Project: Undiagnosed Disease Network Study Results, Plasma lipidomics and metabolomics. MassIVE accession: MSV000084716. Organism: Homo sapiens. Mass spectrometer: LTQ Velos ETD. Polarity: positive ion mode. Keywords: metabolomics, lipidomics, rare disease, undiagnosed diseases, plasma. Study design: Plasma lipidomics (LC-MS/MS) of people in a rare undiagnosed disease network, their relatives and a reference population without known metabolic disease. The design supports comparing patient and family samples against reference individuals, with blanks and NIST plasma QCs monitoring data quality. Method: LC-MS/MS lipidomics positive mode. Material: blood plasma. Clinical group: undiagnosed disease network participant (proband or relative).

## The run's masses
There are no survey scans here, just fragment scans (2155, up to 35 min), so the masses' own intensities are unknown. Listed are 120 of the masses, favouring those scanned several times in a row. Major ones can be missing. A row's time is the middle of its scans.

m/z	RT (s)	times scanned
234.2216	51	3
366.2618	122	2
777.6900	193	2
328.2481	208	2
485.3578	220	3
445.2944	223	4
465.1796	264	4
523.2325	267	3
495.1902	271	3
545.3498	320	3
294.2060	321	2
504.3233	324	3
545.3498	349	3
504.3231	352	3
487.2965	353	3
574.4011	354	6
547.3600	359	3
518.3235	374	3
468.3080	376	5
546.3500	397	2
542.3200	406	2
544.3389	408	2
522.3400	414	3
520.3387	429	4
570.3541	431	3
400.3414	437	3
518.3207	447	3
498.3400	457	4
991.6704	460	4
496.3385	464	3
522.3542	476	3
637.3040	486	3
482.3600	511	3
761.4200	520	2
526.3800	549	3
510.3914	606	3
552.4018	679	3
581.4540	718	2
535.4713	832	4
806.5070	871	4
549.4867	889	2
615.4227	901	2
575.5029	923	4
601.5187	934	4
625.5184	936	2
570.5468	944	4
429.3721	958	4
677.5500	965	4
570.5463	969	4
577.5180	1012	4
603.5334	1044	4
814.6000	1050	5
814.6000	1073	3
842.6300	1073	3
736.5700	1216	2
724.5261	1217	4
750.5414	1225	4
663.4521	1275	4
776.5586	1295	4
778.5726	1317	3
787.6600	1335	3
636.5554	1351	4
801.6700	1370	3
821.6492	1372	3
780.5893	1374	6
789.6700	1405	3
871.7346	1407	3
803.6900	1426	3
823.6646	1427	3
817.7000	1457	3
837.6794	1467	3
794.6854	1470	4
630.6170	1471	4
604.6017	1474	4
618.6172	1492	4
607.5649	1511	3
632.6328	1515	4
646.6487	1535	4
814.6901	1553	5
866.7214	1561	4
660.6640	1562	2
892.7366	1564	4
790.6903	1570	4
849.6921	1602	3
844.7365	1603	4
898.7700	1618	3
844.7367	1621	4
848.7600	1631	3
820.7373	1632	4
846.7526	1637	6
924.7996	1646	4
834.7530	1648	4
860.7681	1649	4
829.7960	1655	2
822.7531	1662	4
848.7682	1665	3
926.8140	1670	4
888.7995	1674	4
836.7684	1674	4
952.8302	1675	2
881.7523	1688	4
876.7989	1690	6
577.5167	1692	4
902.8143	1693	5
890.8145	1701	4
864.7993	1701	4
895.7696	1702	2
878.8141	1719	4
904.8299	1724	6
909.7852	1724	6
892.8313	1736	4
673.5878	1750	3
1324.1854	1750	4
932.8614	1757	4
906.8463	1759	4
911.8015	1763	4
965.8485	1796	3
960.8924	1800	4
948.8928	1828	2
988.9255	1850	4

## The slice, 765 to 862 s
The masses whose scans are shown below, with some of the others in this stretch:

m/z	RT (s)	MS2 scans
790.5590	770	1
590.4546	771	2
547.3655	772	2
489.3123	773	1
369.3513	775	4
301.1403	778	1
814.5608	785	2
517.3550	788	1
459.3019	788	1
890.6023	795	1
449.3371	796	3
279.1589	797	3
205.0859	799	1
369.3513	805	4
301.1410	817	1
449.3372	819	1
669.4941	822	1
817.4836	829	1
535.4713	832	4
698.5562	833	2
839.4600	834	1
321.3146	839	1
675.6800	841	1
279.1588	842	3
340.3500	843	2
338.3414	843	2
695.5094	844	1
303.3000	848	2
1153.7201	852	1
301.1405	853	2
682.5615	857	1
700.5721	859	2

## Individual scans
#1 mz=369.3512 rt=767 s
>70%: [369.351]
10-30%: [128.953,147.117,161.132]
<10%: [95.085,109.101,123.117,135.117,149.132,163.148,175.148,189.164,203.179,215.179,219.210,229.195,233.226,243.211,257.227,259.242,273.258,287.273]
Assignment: Tentatively Cholesterol, CC(C)CCCC(C)C1CCC2C3CC=C4CC(O)CCC4(C)C3CCC12C (C27H46O, [M+H-H2O]+).
Assigned peaks:
95.085: C7H11+
109.101: C8H13+
123.117: C9H15+
135.117: C10H15+
147.117: C11H15+
149.132: C11H17+
161.132: C12H17+
163.148: C12H19+
175.148: C13H19+
189.164: C14H21+
203.179: C15H23+
215.179: C16H23+
219.210: C16H27+
229.195: C17H25+
233.226: C17H29+
243.211: C18H27+
257.227: C19H29+
259.242: C19H31+
273.258: C20H33+ loss of C7H12
287.273: C21H35+ loss of C6H10
369.351: precursor
Possible structures for C27H46O [M+H-H2O]+ (probability):
61% Cholesterol, CC(C)CCCC(C)C1CCC2C3CC=C4CC(O)CCC4(C)C3CCC12C
39% not listed

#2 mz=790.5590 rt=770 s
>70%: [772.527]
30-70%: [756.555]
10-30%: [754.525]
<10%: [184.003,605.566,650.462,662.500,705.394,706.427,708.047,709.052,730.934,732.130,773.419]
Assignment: Tentative composition C42H81NO10P+. This scan alone may not settle the call.
Assigned peaks:
772.527: C42H77O10P+•

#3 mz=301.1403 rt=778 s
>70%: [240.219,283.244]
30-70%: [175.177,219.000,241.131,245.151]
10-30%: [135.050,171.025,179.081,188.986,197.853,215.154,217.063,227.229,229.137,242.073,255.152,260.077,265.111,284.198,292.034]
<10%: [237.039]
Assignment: Tentative composition C16H22NaO4+. This ion alone may not settle the call. Much of the strong signal is not assigned to this ion.

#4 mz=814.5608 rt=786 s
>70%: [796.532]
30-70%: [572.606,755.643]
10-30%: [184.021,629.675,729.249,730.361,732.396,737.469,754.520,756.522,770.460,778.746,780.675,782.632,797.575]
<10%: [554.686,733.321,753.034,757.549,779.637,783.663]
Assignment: Tentative composition C44H81NO10P+. This scan alone may not settle the call.

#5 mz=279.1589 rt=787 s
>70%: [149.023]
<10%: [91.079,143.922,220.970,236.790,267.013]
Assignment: Ion C16H23O4+, likely [M+H]+ of C16H22O4; structure open. Likely class: Benzene and substituted derivatives.
Assigned peaks:
149.023: C8H5O3+
Possible structures for C16H22O4 [M+H]+ (probability):
29% Dibutyl phthalate, CCCCOC(=O)c1ccccc1C(=O)OCCCC
7% Diisobutyl phthalate, CC(C)COC(=O)c1ccccc1C(=O)OCC(C)C
5% Octyl hydrogen phthalate, CCCCCCCCOC(=O)c1ccccc1C(=O)O
59% not listed

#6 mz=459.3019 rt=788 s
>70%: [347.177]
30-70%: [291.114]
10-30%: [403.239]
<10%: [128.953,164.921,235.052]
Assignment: Tentative composition C28H44O3P+.
Assigned peaks:
291.114: C16H20O3P+
347.177: C20H28O3P+
403.239: C24H36O3P+ loss of C4H8
Possible structures for C28H43O3P [M+H]+ (probability):
45% bis(2,4-ditert-butylphenyl) hydrogen phosphite, CC(C)(C)c1ccc(OP(O)Oc2ccc(C(C)(C)C)cc2C(C)(C)C)c(C(C)(C)C)c1
55% not listed

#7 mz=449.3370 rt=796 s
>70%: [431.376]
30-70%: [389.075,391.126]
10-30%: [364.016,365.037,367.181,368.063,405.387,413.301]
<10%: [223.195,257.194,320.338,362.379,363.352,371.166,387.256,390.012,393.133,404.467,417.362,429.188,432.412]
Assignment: Tentative composition C26H45N2O4+. This scan alone may not settle the call. Much of the strong signal is not assigned to this ion.

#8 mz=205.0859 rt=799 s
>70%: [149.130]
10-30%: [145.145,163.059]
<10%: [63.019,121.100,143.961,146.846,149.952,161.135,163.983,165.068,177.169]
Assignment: Tentative composition C12H13O3+. This scan alone may not settle the call. Much of the strong signal is not assigned to this ion.

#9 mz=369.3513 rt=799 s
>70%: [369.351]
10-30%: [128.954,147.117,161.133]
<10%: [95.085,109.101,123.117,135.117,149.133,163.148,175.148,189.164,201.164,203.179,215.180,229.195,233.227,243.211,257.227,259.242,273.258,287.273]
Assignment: Tentatively Cholesterol, CC(C)CCCC(C)C1CCC2C3CC=C4CC(O)CCC4(C)C3CCC12C (C27H46O, [M+H-H2O]+).
Assigned peaks:
95.085: C7H11+
109.101: C8H13+
123.117: C9H15+
135.117: C10H15+
147.117: C11H15+
149.133: C11H17+
161.133: C12H17+
163.148: C12H19+
175.148: C13H19+
189.164: C14H21+
201.164: C15H21+
203.179: C15H23+
215.180: C16H23+
229.195: C17H25+
233.227: C17H29+
243.211: C18H27+
257.227: C19H29+
259.242: C19H31+
273.258: C20H33+ loss of C7H12
287.273: C21H35+ loss of C6H10
369.351: precursor
Possible structures for C27H46O [M+H-H2O]+ (probability):
61% Cholesterol, CC(C)CCCC(C)C1CCC2C3CC=C4CC(O)CCC4(C)C3CCC12C
39% not listed

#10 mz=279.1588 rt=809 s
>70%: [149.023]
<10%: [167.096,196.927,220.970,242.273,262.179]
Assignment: Ion C16H23O4+, likely [M+H]+ of C16H22O4; structure open. Likely class: Benzene and substituted derivatives.
Assigned peaks:
149.023: C8H5O3+

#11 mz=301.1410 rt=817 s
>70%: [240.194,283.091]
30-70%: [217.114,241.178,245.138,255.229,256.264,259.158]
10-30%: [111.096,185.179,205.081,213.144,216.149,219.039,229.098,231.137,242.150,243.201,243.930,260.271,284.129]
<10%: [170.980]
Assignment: Tentative composition C16H22NaO4+. This scan alone may not settle the call. Much of the strong signal is not assigned to this ion.

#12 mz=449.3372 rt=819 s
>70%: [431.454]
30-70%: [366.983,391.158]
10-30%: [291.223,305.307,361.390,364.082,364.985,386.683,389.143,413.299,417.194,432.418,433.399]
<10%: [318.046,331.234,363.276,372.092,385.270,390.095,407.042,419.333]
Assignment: Tentative composition C26H45N2O4+. This scan alone may not settle the call. Much of the strong signal is not assigned to this ion.

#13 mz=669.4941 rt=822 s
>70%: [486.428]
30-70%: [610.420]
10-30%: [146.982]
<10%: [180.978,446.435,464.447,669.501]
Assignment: A weak lead: SM 30:1;O2, C35H71N2O6P, [M+Na]+.
Assigned peaks:
146.982: C2H5NaO4P+
486.428: C30H57NNaO2+
610.420: C32H62NNaO6P+ loss of C3H9N
669.501: precursor

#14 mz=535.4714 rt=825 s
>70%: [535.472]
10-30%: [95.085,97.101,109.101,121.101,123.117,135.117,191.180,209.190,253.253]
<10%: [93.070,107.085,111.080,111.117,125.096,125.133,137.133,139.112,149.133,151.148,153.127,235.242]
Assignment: Ion formula C34H63O4+; adduct and structure open.
Assigned peaks:
93.070: C7H9+
95.085: C7H11+
97.101: C7H13+
107.085: C8H11+
109.101: C8H13+
111.080: C7H11O+
111.117: C8H15+
121.101: C9H13+
123.117: C9H15+
125.133: C9H17+
135.117: C10H15+
137.133: C10H17+
139.112: C9H15O+
149.133: C11H17+
151.148: C11H19+
153.127: C10H17O+
191.180: C14H23+
209.190: C14H25O+
235.242: C17H31+
253.253: C17H33O+
535.472: precursor

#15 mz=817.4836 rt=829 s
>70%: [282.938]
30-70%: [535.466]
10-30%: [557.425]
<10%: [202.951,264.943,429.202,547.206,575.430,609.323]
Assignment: Tentative composition C40H75NaO13P+. This scan alone may not settle the call. Much of the strong signal is not assigned to this ion.

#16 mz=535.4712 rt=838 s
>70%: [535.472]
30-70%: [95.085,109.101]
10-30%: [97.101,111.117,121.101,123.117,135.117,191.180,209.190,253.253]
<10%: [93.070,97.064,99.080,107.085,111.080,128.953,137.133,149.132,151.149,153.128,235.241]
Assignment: Ion formula C34H63O4+; adduct and structure open.
Assigned peaks:
93.070: C7H9+
95.085: C7H11+
97.064: C6H9O+
97.101: C7H13+
99.080: C6H11O+
107.085: C8H11+
109.101: C8H13+
111.080: C7H11O+
111.117: C8H15+
121.101: C9H13+
123.117: C9H15+
135.117: C10H15+
137.133: C10H17+
149.132: C11H17+
151.149: C11H19+
153.128: C10H17O+
191.180: C14H23+
209.190: C14H25O+
235.241: C17H31+
253.253: C17H33O+
535.472: precursor

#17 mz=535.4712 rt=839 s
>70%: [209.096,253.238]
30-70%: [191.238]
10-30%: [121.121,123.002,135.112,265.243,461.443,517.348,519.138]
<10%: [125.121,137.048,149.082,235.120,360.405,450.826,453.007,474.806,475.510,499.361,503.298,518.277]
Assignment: Ion formula C34H63O4+; adduct and structure open. This scan alone may not settle the call.

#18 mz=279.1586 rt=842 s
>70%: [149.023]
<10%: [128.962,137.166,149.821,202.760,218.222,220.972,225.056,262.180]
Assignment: Ion C16H23O4+, likely [M+H]+ of C16H22O4; structure open.
Assigned peaks:
149.023: C8H5O3+

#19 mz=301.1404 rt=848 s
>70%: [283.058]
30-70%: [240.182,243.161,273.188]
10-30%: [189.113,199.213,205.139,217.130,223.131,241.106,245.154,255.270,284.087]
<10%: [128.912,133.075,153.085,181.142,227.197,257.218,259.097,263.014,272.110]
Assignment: Tentative composition C16H22NaO4+. Much of the strong signal is not assigned to this ion.

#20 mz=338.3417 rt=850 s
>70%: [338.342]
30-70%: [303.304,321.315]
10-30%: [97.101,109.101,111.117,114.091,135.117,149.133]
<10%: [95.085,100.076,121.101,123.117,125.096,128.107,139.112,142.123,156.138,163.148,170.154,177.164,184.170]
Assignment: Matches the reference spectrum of FA 22:1 amide: C22H43NO, ion [M+H]+.
Assigned peaks:
97.101: C7H13+
109.101: C8H13+
111.117: C8H15+
114.091: C6H12NO+
121.101: C9H13+
123.117: C9H15+
128.107: C7H14NO+
135.117: C10H15+
139.112: C9H15O+
142.123: C8H16NO+
149.133: C11H17+
156.138: C9H18NO+
163.148: C12H19+
170.154: C10H20NO+
177.164: C13H21+
184.170: C11H22NO+
303.304: C22H39+ loss of H2O + NH3
321.315: C22H41O+ loss of NH3
338.342: precursor

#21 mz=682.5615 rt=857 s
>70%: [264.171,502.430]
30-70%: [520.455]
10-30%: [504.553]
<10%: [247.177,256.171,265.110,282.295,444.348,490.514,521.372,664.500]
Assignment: Ion formula C40H76NO7+; adduct and structure open. This scan alone may not settle the call.
Assigned peaks:
264.171: C16H24O3+•
520.455: C29H62NO6+

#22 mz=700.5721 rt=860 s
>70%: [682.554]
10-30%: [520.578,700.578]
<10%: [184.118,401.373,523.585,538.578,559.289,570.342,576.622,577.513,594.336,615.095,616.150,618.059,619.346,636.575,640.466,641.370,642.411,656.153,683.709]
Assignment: Tentative composition C40H78NO8+. This scan alone may not settle the call.

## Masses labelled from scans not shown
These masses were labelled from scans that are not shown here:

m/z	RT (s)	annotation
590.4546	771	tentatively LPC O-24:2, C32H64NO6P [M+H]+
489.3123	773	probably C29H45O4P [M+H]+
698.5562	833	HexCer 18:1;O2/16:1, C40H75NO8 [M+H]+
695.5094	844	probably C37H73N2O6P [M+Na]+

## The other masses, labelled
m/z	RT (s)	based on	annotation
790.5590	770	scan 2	tentatively C42H81NO10P+
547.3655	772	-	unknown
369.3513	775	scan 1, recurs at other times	tentatively Cholesterol, C27H46O [M+H-H2O]+ (perhaps background, or a peak's tail)
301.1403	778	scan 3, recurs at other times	tentatively C16H22NaO4+ (the spectrum may be mixed) (perhaps background, or a peak's tail)
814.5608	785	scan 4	tentatively C44H81NO10P+
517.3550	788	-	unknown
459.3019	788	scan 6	tentatively C28H44O3P+
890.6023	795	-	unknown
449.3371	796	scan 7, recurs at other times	tentatively C26H45N2O4+ (the spectrum may be mixed) (perhaps background, or a peak's tail)
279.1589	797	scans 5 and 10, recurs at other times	probably C16H22O4 [M+H]+ (perhaps background, or a peak's tail)
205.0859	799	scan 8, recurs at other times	tentatively C12H13O3+ (the spectrum may be mixed) (perhaps background, or a peak's tail)
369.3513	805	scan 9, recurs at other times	tentatively Cholesterol, C27H46O [M+H-H2O]+ (perhaps background, or a peak's tail)
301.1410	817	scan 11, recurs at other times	tentatively C16H22NaO4+ (the spectrum may be mixed) (perhaps background, or a peak's tail)
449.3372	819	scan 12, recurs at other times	tentatively C26H45N2O4+ (the spectrum may be mixed) (perhaps background, or a peak's tail)
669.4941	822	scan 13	tentatively SM 30:1;O2, C35H71N2O6P [M+Na]+
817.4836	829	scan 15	tentatively C40H75NaO13P+ (the spectrum may be mixed)
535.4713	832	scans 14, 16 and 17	C34H63O4+
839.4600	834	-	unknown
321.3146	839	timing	probably [M+H-NH3]+ of the molecule that gives 338.3414 (putatively FA 22:1 amide), usually a lab contaminant
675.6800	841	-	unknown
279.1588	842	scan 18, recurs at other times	probably C16H22O4 [M+H]+ (perhaps background, or a peak's tail)
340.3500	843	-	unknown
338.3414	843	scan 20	putatively FA 22:1 amide, C22H43NO [M+H]+, usually a lab contaminant
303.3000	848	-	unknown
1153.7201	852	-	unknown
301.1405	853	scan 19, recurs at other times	tentatively C16H22NaO4+ (the spectrum may be mixed) (perhaps background, or a peak's tail)
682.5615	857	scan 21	probably C40H76NO7+
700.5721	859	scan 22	tentatively C40H78NO8+

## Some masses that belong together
- At 843 s, 2 masses probably come from one molecule, putatively FA 22:1 amide (C22H43NO), usually a lab contaminant: 338.3414 [M+H]+ and 321.3146 [M+H-NH3]+.